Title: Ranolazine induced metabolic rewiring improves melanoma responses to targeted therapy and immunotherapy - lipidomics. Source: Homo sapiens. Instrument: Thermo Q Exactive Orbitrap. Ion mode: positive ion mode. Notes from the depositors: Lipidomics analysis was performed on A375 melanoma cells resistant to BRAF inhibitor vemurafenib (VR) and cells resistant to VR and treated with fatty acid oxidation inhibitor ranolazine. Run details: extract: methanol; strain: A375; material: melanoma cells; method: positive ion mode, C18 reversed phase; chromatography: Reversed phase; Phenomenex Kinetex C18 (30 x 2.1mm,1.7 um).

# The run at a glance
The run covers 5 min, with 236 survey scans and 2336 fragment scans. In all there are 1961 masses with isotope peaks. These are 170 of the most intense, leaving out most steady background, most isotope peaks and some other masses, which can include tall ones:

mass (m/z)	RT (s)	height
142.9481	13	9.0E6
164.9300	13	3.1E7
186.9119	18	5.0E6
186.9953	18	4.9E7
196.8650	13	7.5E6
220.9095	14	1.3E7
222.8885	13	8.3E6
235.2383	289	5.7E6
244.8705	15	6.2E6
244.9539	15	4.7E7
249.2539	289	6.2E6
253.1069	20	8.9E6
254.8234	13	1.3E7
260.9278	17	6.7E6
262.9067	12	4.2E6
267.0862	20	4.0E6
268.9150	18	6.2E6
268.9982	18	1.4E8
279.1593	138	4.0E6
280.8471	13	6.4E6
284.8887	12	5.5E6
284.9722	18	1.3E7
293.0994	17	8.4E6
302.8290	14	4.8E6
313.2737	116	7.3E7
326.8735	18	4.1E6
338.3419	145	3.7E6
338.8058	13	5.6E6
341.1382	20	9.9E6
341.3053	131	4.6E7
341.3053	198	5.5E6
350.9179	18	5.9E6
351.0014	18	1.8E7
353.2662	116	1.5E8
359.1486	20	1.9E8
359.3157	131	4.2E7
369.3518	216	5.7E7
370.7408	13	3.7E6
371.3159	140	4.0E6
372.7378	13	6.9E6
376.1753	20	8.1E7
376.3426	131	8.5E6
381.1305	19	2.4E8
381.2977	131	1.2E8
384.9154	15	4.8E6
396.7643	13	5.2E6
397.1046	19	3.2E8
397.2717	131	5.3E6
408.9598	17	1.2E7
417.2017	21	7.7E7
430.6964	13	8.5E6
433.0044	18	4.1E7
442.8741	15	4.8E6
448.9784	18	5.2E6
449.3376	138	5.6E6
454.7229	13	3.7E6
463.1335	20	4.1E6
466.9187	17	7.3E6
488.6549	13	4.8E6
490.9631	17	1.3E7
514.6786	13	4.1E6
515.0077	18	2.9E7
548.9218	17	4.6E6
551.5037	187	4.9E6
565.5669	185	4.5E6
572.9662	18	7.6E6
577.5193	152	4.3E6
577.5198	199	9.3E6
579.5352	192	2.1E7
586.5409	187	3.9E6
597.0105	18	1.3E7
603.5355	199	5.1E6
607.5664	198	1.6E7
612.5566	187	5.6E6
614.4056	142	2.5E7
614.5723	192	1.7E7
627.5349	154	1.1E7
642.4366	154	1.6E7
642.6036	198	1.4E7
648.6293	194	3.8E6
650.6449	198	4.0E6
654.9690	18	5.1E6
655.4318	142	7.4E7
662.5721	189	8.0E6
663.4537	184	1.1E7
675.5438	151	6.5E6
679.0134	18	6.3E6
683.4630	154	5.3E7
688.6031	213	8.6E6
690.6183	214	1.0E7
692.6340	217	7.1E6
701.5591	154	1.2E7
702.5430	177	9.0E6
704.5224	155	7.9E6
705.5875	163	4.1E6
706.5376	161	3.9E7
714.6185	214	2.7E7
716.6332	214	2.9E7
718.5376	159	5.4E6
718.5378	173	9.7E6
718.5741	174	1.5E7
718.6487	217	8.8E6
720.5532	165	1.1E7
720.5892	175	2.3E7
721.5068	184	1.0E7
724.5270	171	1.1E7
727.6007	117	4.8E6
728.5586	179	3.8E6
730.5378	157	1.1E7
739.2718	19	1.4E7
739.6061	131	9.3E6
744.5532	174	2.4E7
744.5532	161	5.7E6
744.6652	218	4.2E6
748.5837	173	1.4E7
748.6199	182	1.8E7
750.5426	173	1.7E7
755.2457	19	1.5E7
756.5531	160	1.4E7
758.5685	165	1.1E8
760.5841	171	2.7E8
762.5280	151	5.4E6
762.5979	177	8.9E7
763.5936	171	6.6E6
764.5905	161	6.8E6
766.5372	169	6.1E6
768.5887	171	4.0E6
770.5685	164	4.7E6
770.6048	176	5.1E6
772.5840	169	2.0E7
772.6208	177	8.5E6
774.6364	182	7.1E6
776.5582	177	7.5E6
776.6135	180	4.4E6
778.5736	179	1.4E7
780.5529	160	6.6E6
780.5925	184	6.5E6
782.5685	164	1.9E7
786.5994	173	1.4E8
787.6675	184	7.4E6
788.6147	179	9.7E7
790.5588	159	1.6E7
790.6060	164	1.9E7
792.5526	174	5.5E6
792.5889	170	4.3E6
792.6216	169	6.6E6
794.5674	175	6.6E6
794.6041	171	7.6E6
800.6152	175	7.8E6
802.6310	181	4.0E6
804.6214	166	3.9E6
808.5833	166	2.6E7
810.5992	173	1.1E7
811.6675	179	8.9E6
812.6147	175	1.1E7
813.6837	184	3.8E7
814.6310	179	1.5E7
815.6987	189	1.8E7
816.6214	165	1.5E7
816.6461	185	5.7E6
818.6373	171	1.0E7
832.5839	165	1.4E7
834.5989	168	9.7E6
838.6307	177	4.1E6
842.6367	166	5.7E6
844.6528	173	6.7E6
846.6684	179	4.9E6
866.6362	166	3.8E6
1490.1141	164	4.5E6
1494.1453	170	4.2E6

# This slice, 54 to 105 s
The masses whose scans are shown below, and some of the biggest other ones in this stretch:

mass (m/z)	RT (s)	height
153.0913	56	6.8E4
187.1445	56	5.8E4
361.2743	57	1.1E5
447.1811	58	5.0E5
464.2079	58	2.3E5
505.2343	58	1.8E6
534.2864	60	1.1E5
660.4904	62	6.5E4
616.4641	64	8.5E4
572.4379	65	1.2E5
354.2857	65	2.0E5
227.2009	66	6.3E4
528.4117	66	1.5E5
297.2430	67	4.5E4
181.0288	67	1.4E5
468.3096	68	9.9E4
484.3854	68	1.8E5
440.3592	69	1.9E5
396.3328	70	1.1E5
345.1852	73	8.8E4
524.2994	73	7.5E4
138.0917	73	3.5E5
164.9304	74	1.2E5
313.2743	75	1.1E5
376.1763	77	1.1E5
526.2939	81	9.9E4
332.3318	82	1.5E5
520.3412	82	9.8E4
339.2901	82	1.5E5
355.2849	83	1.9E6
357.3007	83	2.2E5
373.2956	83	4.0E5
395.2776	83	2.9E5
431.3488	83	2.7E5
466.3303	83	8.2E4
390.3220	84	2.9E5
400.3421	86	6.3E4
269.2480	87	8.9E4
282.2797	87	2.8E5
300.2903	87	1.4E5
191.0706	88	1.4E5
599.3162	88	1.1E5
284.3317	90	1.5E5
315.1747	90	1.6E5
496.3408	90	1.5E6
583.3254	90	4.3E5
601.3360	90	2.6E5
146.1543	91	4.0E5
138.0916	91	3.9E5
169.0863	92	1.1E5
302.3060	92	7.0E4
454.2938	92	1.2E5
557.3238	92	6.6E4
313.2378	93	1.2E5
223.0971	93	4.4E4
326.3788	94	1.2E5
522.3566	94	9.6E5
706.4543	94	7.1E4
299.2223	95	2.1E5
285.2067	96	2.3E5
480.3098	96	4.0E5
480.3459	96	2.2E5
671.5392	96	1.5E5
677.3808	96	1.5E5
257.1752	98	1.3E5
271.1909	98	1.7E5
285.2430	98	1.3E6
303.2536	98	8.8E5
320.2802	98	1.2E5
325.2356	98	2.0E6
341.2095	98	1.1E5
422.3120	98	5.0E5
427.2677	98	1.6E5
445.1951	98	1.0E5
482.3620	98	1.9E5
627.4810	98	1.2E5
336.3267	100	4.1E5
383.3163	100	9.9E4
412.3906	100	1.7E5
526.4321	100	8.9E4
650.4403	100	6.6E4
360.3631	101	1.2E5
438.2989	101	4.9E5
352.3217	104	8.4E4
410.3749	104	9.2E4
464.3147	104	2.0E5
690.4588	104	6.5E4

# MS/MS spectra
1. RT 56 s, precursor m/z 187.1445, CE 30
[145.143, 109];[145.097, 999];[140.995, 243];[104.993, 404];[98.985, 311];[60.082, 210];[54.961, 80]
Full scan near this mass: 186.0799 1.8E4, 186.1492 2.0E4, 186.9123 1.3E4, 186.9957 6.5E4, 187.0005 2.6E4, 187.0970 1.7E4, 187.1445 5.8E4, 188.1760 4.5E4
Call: Composition C9H19N2O2+; not identified further. Another ion of the same compound would help confirm this. Estimated probability 0.95.
Annotated peaks: 60.082 = C3H10N+ | 145.097 = C6H13N2O2+

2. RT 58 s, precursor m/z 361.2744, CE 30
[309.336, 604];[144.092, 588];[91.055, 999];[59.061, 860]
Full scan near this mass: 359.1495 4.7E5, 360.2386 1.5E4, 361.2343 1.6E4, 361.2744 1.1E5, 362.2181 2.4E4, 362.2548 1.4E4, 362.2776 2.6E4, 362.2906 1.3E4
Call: Best ion formula, uncertain: C23H37O3+.

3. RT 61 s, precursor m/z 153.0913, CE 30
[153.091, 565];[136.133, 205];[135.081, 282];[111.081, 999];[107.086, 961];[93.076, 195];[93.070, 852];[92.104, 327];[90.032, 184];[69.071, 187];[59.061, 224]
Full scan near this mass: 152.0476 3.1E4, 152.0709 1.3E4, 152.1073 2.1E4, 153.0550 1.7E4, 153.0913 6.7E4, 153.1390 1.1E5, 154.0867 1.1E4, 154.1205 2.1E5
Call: Composition C9H13O2+; not identified further. Estimated probability 1.00.
Annotated peaks: 69.071 = C5H9+ | 93.070 = C7H9+ | 107.086 = C8H11+ | 111.081 = C7H11O+ | 135.081 = C9H11O+ | 153.091 = C9H13O2+ precursor

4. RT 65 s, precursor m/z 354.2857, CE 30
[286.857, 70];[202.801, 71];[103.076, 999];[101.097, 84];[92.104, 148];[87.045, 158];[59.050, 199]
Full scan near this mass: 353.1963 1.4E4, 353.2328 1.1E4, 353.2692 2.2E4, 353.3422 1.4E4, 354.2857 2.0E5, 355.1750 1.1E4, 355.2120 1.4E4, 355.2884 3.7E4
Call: C17H40NO6+; most likely C17H36O6 as [M+NH4]+. No structure assigned. Estimated probability 0.92. Class: Organooxygen compounds.
Annotated peaks: 59.050 = C3H7O+ | 87.045 = C4H7O2+ | 101.097 = C6H13O+ | 103.076 = C5H11O2+
Possible structures for C17H36O6 [M+NH4]+ (probability): 0.32 CCCCOCCOCCOCOCCOCCOCCCC | 0.68 something else

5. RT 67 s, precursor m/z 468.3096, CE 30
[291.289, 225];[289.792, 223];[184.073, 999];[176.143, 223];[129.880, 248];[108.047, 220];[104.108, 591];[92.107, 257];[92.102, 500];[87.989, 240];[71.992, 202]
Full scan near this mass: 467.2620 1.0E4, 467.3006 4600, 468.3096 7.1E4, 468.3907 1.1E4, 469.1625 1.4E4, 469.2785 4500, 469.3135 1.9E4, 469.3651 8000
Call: Fragments are those of a lysophosphatidylcholine. Mass fits LPC 14:0, C22H46NO7P, as [M+H]+.
Annotated peaks: 104.108 = C5H14NO+ | 184.073 = C5H15NO4P+

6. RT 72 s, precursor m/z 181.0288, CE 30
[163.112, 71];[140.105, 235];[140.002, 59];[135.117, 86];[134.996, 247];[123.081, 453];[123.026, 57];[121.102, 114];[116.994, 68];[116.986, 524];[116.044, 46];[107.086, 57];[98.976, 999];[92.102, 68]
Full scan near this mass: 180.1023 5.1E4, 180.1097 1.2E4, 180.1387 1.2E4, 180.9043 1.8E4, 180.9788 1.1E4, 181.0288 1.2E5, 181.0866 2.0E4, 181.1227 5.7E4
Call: Reads as calcium adduct ion (CaC6H9N2O2+). Estimated probability 0.53. The spectrum may be mixed.

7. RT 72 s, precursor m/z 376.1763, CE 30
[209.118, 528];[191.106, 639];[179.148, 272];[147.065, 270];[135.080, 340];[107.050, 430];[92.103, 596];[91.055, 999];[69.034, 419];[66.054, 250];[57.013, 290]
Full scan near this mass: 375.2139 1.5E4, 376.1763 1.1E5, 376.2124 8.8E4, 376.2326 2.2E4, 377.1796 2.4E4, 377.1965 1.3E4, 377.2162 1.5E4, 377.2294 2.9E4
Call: Best ion formula, uncertain: C20H26NO6+. Another ion of the same compound would help confirm this. Estimated probability 0.88. The spectrum may be mixed.
Annotated peaks: 69.034 = C4H5O+ | 91.055 = C7H7+ | 107.050 = C7H7O+ | 135.080 = C9H11O+ | 147.065 = C6H11O4+ | 209.118 = C12H17O3+

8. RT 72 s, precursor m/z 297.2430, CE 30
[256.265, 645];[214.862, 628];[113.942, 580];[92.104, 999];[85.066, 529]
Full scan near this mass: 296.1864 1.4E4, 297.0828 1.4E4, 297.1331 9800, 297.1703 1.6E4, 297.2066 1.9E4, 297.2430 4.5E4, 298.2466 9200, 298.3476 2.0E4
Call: Composition C18H33O3+; not identified further. This scan alone may not settle the call. Some main peaks are unassigned, so the spectrum may be mixed. The spectrum may be mixed.

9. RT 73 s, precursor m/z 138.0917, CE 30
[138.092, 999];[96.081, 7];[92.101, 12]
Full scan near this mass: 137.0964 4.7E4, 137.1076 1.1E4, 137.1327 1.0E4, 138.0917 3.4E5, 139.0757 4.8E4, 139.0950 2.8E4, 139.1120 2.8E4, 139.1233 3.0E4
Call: Composition C8H12NO+; not identified further. This scan alone may not settle the call.

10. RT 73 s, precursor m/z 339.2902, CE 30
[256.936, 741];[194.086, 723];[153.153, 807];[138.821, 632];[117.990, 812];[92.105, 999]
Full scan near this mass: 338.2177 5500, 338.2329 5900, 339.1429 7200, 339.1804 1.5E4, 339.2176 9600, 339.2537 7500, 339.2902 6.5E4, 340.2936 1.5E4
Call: Best ion formula, uncertain: C21H39O3+. This scan alone may not settle the call. Some main peaks are unassigned, so the spectrum may be mixed.

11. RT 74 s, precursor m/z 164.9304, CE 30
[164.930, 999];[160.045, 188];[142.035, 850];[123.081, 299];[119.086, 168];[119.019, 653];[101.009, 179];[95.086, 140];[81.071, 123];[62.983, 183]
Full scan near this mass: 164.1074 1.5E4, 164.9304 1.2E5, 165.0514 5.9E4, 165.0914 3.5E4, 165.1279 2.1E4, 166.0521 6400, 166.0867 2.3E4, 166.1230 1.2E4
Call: Unknown. The spectrum may be mixed.

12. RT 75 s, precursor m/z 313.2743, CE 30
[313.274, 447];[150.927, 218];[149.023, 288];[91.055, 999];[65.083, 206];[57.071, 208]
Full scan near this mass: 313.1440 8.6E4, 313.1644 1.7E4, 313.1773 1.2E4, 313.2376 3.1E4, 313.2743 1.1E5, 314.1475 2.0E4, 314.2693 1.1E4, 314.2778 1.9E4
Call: Best ion formula, uncertain: C19H37O3+. Estimated probability 0.81. The spectrum may be mixed.
Annotated peaks: 57.071 = C4H9+ | 91.055 = C7H7+ | 313.274 = C19H37O3+ precursor
Possible structures for C19H36O3 [M+H]+ (probability): 0.14 1-(1-hex-3-enoxy-1-pentoxyethoxy)hex-3-ene, CCC=CCCOC(C)(OCCC=CCC)OCCCCC | 0.04 1,1-bis[(Z)-hex-3-enoxy]heptan-1-ol, CCC=CCCOC(O)(CCCCCC)OCCC=CCC | 0.04 1-cyclohexyl-2,6-diethoxy-1-(ethoxymethyl)cyclohexane, CCOCC1(C2CCCCC2)C(OCC)CCCC1OCC | 0.78 something else

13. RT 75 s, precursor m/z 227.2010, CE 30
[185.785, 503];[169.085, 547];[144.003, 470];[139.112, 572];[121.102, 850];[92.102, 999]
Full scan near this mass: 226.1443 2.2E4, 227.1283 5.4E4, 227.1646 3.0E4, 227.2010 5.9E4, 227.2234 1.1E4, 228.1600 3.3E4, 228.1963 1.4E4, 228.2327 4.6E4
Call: Best ion formula, uncertain: C14H27O2+. Some main peaks are unassigned, so the spectrum may be mixed. The spectrum may be mixed.

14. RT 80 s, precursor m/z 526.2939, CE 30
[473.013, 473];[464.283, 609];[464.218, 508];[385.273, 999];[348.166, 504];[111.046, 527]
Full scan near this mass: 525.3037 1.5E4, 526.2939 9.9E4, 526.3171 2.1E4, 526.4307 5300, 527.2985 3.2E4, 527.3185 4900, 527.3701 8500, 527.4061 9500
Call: Level 3: LPE 22:6 | C27H44NO7P | [M+H]+.

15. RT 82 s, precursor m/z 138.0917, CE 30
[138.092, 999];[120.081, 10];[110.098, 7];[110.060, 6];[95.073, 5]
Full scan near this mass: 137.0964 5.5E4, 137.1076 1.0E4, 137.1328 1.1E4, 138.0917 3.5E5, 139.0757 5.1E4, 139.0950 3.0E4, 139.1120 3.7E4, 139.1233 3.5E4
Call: Composition C8H12NO+; not identified further. Estimated probability 0.97.
Annotated peaks: 110.060 = C6H8NO+ | 110.098 = C7H12N+ | 120.081 = C8H10N+ | 138.092 = C8H12NO+ precursor
Possible structures (probability): 0.14 2-methyl-5,6,7,8-tetrahydropyrrolizin-3-one, CC1=CC2CCCN2C1=O as [M+H]+ | 0.07 Retronecine, OCC1=CCN2CCC(O)C12 as [M+H-H2O]+ | 0.04 1,2,4,5,6,7-hexahydroindol-3-one, O=C1CNC2=C1CCCC2 as [M+H]+ | 0.04 1,2,3,4,5,6-hexahydro-7H-cyclopenta[b]pyridin-7-one, O=C1CCC2=C1NCCC2 as [M+H]+ | 0.71 something else

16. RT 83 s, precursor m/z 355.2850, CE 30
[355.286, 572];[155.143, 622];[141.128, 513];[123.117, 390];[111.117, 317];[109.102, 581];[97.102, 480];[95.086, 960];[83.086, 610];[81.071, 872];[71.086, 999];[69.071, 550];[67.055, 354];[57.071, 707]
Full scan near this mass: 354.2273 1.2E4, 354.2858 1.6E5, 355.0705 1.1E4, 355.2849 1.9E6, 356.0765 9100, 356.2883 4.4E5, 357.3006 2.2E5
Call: Composition C21H39O4+; not identified further. Estimated probability 1.00.
Annotated peaks: 57.071 = C4H9+ | 67.055 = C5H7+ | 69.071 = C5H9+ | 71.086 = C5H11+ | 81.071 = C6H9+ | 83.086 = C6H11+ | 95.086 = C7H11+ | 97.102 = C7H13+ | 109.102 = C8H13+ | 111.117 = C8H15+ | 123.117 = C9H15+ | 141.128 = C9H17O+ | 155.143 = C10H19O+ | 355.286 = C21H39O4+ precursor

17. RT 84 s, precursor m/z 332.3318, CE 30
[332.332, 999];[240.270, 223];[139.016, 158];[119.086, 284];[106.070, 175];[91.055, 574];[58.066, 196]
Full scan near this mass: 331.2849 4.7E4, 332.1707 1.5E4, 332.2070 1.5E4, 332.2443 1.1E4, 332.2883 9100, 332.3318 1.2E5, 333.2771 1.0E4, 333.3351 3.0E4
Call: Best ion formula, uncertain: C23H42N+. Estimated probability 0.79.
Annotated peaks: 58.066 = C3H8N+ | 91.055 = C7H7+ | 119.086 = C9H11+ | 240.270 = C16H34N+ | 332.332 = C23H42N+ precursor

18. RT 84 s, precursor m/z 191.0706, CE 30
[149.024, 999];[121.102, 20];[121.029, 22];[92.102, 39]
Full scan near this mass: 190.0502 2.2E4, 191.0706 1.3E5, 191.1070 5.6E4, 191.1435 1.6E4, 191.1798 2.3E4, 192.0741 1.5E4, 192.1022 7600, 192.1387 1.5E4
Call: Composition C11H11O3+; not identified further. Estimated probability 0.99.
Annotated peaks: 149.024 = C8H5O3+

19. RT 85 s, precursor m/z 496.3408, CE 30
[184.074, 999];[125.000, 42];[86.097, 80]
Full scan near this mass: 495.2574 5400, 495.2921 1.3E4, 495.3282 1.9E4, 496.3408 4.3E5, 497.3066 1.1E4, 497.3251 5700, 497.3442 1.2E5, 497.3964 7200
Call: Composition C24H51NO7P+; not identified further. Estimated probability 1.00.
Annotated peaks: 86.097 = C5H12N+ | 125.000 = C2H6O4P+ | 184.074 = C5H15NO4P+

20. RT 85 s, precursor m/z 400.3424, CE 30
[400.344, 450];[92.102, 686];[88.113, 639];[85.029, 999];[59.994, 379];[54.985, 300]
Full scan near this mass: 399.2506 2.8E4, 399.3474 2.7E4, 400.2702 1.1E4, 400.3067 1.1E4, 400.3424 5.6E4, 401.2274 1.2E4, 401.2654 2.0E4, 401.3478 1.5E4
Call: Composition C23H46NO4+; not identified further. Estimated probability 0.90.
Annotated peaks: 85.029 = C4H5O2+ | 88.113 = C5H14N+ | 400.344 = C23H46NO4+ precursor

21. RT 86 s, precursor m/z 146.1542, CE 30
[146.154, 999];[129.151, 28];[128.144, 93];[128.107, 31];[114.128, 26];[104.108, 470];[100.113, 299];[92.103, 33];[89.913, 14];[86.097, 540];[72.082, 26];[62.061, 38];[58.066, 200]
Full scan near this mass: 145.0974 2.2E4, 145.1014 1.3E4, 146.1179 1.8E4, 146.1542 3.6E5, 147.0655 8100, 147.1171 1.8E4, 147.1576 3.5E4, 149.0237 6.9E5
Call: C8H20NO+; most likely C8H19NO as [M+H]+. No structure assigned. Estimated probability 0.90. Class: Organonitrogen compounds.
Annotated peaks: 58.066 = C3H8N+ | 62.061 = C2H8NO+ | 72.082 = C4H10N+ | 86.097 = C5H12N+ | 100.113 = C6H14N+ | 104.108 = C5H14NO+ | 114.128 = C7H16N+ | 128.144 = C8H18N+ | 146.154 = C8H20NO+ precursor
Possible structures for C8H19NO [M+H]+ (probability): 0.31 N-ethyl-N-propylpropan-1-amine oxide, CCC[N+]([O-])(CC)CCC | 0.06 CCCC[N+](C)([O-])CCC (in silico) | 0.63 something else

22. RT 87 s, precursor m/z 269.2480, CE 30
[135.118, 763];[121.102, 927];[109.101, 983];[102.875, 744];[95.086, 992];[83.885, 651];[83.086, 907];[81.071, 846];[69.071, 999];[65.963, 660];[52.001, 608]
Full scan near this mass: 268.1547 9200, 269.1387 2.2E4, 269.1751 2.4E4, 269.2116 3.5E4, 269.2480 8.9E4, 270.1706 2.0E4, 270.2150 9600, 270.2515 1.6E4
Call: Composition C17H33O2+; not identified further. Estimated probability 0.97.
Annotated peaks: 69.071 = C5H9+ | 81.071 = C6H9+ | 83.086 = C6H11+ | 95.086 = C7H11+ | 109.101 = C8H13+ | 121.102 = C9H13+ | 135.118 = C10H15+
Possible structures for C17H32O2 [M+H]+ (probability): 0.05 8Z-Pentadecenyl acetate, CCCCCCC=CCCCCCCCOC(C)=O | 0.05 10Z-Pentadecenyl acetate, CCCCC=CCCCCCCCCCOC(C)=O | 0.05 12Z-Pentadecenyl acetate, CCC=CCCCCCCCCCCCOC(C)=O | 0.05 9Z-Pentadecenyl acetate, CCCCCC=CCCCCCCCCOC(C)=O | 0.80 something else

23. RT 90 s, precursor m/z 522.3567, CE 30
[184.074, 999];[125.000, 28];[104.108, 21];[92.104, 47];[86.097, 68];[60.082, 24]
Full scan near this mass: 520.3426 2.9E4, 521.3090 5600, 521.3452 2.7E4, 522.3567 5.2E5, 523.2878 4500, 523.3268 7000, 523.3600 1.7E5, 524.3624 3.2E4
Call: Level 3: LPC 18:1 | C26H52NO7P | [M+H]+.
Annotated peaks: 86.097 = C5H12N+ | 184.074 = C5H15NO4P+

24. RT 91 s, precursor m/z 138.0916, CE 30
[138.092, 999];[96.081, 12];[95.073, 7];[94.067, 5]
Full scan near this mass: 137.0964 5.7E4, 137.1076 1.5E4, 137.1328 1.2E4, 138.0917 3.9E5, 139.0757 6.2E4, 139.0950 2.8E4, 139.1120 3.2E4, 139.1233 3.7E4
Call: Composition C8H12NO+; not identified further. Estimated probability 1.00.
Annotated peaks: 94.067 = C6H8N+ | 96.081 = C6H10N+ | 138.092 = C8H12NO+ precursor

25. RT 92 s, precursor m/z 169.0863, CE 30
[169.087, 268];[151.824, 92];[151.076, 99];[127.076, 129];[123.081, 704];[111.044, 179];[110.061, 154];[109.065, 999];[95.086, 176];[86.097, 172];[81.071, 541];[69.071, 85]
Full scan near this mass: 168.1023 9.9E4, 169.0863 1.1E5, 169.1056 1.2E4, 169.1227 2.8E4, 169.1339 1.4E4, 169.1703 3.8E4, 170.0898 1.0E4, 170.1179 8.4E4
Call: Precursor ion composition C9H13O3+; no structure assigned.
Annotated peaks: 69.071 = C5H9+ | 81.071 = C6H9+ | 95.086 = C7H11+ | 109.065 = C7H9O+ | 111.044 = C6H7O2+ | 123.081 = C8H11O+ | 127.076 = C7H11O2+ | 151.076 = C9H11O2+ | 169.087 = C9H13O3+ precursor

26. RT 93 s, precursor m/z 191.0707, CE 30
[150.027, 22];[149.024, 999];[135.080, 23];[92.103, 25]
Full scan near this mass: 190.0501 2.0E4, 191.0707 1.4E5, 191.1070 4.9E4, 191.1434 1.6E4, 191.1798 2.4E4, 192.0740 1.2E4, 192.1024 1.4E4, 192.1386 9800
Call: Composition C11H11O3+; not identified further. Estimated probability 0.96.
Annotated peaks: 149.024 = C8H5O3+

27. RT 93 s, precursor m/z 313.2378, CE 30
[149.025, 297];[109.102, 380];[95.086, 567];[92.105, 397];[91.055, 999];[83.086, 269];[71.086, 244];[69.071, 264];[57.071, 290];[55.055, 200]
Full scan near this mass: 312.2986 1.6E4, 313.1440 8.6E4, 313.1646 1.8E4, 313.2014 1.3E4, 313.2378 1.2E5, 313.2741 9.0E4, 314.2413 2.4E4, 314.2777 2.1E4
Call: Composition C18H33O4+; not identified further. Estimated probability 0.99.
Annotated peaks: 55.055 = C4H7+ | 57.071 = C4H9+ | 69.071 = C5H9+ | 71.086 = C5H11+ | 83.086 = C6H11+ | 91.055 = C7H7+ | 95.086 = C7H11+ | 109.102 = C8H13+

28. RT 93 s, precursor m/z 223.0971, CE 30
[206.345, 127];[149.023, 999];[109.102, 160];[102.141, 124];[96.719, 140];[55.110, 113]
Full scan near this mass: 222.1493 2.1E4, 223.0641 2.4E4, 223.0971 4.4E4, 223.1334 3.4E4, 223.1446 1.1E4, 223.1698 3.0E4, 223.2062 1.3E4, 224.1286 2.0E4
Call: Best ion formula, uncertain: C12H15O4+. The spectrum may be mixed.

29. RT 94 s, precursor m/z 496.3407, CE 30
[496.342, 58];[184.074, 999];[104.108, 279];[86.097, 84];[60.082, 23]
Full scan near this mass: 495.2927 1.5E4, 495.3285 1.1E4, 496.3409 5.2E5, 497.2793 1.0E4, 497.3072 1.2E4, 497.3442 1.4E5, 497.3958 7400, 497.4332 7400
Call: Composition C24H51NO7P+; not identified further. Estimated probability 1.00. Class: Glycerophospholipids.
Annotated peaks: 86.097 = C5H12N+ | 104.108 = C5H14NO+ | 184.074 = C5H15NO4P+ | 496.342 = C24H51NO7P+ precursor

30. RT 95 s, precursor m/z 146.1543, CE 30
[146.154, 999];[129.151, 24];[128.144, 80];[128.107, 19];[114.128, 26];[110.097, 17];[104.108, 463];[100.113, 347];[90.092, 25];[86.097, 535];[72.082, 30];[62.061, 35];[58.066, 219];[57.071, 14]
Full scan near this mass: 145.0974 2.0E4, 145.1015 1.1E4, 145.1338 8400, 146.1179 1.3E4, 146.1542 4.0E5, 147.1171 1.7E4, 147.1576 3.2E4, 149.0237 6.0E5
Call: C8H20NO+; most likely C8H19NO as [M+H]+. No structure assigned. Estimated probability 0.90.
Annotated peaks: 58.066 = C3H8N+ | 62.061 = C2H8NO+ | 72.082 = C4H10N+ | 86.097 = C5H12N+ | 90.092 = C4H12NO+ | 100.113 = C6H14N+ | 104.108 = C5H14NO+ | 114.128 = C7H16N+ | 128.144 = C8H18N+ | 146.154 = C8H20NO+ precursor
Possible structures for C8H19NO [M+H]+ (probability): 0.31 N-ethyl-N-propylpropan-1-amine oxide, CCC[N+]([O-])(CC)CCC | 0.06 CCCC[N+](C)([O-])CCC (in silico) | 0.63 something else

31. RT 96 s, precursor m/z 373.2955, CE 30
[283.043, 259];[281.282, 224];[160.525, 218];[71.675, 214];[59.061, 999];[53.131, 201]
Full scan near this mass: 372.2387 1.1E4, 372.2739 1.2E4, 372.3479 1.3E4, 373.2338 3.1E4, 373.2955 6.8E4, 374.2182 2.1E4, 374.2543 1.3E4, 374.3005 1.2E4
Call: Composition C21H41O5+; not identified further. This scan alone may not settle the call. Some main peaks are unassigned, so the spectrum may be mixed.

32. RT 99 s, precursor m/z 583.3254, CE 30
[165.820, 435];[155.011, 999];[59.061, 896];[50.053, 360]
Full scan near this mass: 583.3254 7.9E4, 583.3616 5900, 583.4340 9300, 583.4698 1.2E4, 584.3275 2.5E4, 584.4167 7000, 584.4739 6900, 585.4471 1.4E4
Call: Best ion formula, uncertain: C27H52O11P+. This scan alone may not settle the call. Some main peaks are unassigned, so the spectrum may be mixed.

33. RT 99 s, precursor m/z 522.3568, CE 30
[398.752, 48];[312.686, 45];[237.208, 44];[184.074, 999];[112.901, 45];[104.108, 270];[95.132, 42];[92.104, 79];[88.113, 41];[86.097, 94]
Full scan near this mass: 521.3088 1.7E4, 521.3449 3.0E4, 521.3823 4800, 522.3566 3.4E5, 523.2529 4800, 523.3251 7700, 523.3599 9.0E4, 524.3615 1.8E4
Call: Lipid: LPC 18:1 (C26H52NO7P, [M+H]+).
Annotated peaks: 86.097 = C5H12N+ | 88.113 = C5H14N+ | 104.108 = C5H14NO+ | 184.074 = C5H15NO4P+

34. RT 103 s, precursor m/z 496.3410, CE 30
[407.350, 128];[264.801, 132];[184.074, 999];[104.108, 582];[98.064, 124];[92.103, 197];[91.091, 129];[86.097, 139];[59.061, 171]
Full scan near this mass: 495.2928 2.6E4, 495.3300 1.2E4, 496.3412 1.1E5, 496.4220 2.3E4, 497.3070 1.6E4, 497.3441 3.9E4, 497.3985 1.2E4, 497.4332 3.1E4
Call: Fragments are those of a lysophosphatidylcholine. Mass fits LPC 16:0, C24H50NO7P, as [M+H]+.
Annotated peaks: 86.097 = C5H12N+ | 104.108 = C5H14NO+ | 184.074 = C5H15NO4P+

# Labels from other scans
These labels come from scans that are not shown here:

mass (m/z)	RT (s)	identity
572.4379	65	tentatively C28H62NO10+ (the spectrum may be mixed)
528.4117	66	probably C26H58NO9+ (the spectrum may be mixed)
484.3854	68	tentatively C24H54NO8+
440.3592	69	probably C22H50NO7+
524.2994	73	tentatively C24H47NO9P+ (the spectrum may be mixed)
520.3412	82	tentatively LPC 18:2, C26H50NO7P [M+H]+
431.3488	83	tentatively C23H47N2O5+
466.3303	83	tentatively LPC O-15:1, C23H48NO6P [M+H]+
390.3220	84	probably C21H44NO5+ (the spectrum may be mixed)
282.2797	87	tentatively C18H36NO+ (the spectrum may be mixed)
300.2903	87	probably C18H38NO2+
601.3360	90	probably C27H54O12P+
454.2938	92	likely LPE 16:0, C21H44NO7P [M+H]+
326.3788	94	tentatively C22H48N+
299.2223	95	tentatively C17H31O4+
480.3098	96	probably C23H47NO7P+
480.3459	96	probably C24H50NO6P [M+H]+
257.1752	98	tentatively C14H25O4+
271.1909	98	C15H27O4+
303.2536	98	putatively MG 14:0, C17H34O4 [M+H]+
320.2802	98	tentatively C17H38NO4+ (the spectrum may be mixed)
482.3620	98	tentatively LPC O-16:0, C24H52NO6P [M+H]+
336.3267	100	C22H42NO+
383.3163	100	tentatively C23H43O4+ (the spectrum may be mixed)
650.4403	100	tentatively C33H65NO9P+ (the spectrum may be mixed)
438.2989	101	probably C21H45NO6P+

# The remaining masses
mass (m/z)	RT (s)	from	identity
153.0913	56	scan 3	C9H13O2+
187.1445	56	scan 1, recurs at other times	probably C9H19N2O2+ (perhaps background, or a peak's tail)
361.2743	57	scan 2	tentatively C23H37O3+
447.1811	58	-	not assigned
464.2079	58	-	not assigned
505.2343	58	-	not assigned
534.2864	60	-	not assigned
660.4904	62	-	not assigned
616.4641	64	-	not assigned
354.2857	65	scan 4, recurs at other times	probably C17H36O6 [M+NH4]+ (perhaps background, or a peak's tail)
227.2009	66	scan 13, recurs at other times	tentatively C14H27O2+ (the spectrum may be mixed) (perhaps background, or a peak's tail)
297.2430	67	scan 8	probably C18H33O3+ (the spectrum may be mixed)
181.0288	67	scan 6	probably a calcium adduct ion
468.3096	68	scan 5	LPC 14:0, C22H46NO7P [M+H]+
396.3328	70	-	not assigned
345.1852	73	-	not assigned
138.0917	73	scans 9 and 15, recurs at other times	probably C8H12NO+ (perhaps background, or a peak's tail)
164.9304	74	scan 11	not assigned
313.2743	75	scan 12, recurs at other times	tentatively C19H37O3+ (the spectrum may be mixed) (perhaps background, or a peak's tail)
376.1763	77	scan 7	tentatively C20H26NO6+ (the spectrum may be mixed)
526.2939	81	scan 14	LPE 22:6, C27H44NO7P [M+H]+
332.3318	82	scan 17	tentatively C23H42N+
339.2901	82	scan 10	tentatively C21H39O3+ (the spectrum may be mixed)
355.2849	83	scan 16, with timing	probably [M+H-H2O]+ of the molecule that gives 373.2956 (C21H40O5)
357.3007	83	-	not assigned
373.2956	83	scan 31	probably C21H41O5+ (the spectrum may be mixed), which with 395.2776 and 355.2849 fits [M+H]+ of C21H40O5
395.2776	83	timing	probably [M+Na]+ of the molecule that gives 373.2956 (C21H40O5)
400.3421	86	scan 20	C23H46NO4+
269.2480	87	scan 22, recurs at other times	C17H33O2+ (perhaps background, or a peak's tail)
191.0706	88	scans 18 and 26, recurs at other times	C11H11O3+ (perhaps background, or a peak's tail)
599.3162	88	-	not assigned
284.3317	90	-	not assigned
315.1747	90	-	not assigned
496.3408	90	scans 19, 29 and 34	LPC 16:0, C24H50NO7P [M+H]+
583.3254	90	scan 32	tentatively C27H52O11P+ (the spectrum may be mixed)
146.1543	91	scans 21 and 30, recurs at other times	probably C8H19NO [M+H]+ (perhaps background, or a peak's tail)
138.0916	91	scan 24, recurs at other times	C8H12NO+ (perhaps background, or a peak's tail)
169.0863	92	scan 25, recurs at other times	C9H13O3+ (perhaps background, or a peak's tail)
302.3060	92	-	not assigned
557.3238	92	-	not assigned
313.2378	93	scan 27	C18H33O4+
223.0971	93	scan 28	tentatively C12H15O4+ (the spectrum may be mixed)
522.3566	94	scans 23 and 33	LPC 18:1, C26H52NO7P [M+H]+
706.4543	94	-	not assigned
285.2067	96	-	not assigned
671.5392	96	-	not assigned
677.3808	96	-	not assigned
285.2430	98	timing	probably [M+H-H2O]+ of the molecule that gives 303.2536 (putatively MG 14:0)
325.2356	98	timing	probably [M+Na]+ of the molecule that gives 303.2536 (putatively MG 14:0)
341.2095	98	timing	probably [M+K]+ of the molecule that gives 303.2536 (putatively MG 14:0)
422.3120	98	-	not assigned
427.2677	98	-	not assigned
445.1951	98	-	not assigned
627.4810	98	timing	probably [2M+Na]+ of the molecule that gives 303.2536 (putatively MG 14:0)
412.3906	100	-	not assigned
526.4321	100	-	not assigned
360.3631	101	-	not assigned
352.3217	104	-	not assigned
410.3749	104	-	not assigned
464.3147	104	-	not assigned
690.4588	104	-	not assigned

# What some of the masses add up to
- At 83 s, 3 masses probably come from one molecule, C21H40O5: 373.2956 [M+H]+, 395.2776 [M+Na]+ and 355.2849 [M+H-H2O]+.
- At 98 s, 5 masses probably come from one molecule, putatively MG 14:0 (C17H34O4): 303.2536 [M+H]+, 325.2356 [M+Na]+, 341.2095 [M+K]+, 285.2430 [M+H-H2O]+ and 627.4810 [2M+Na]+.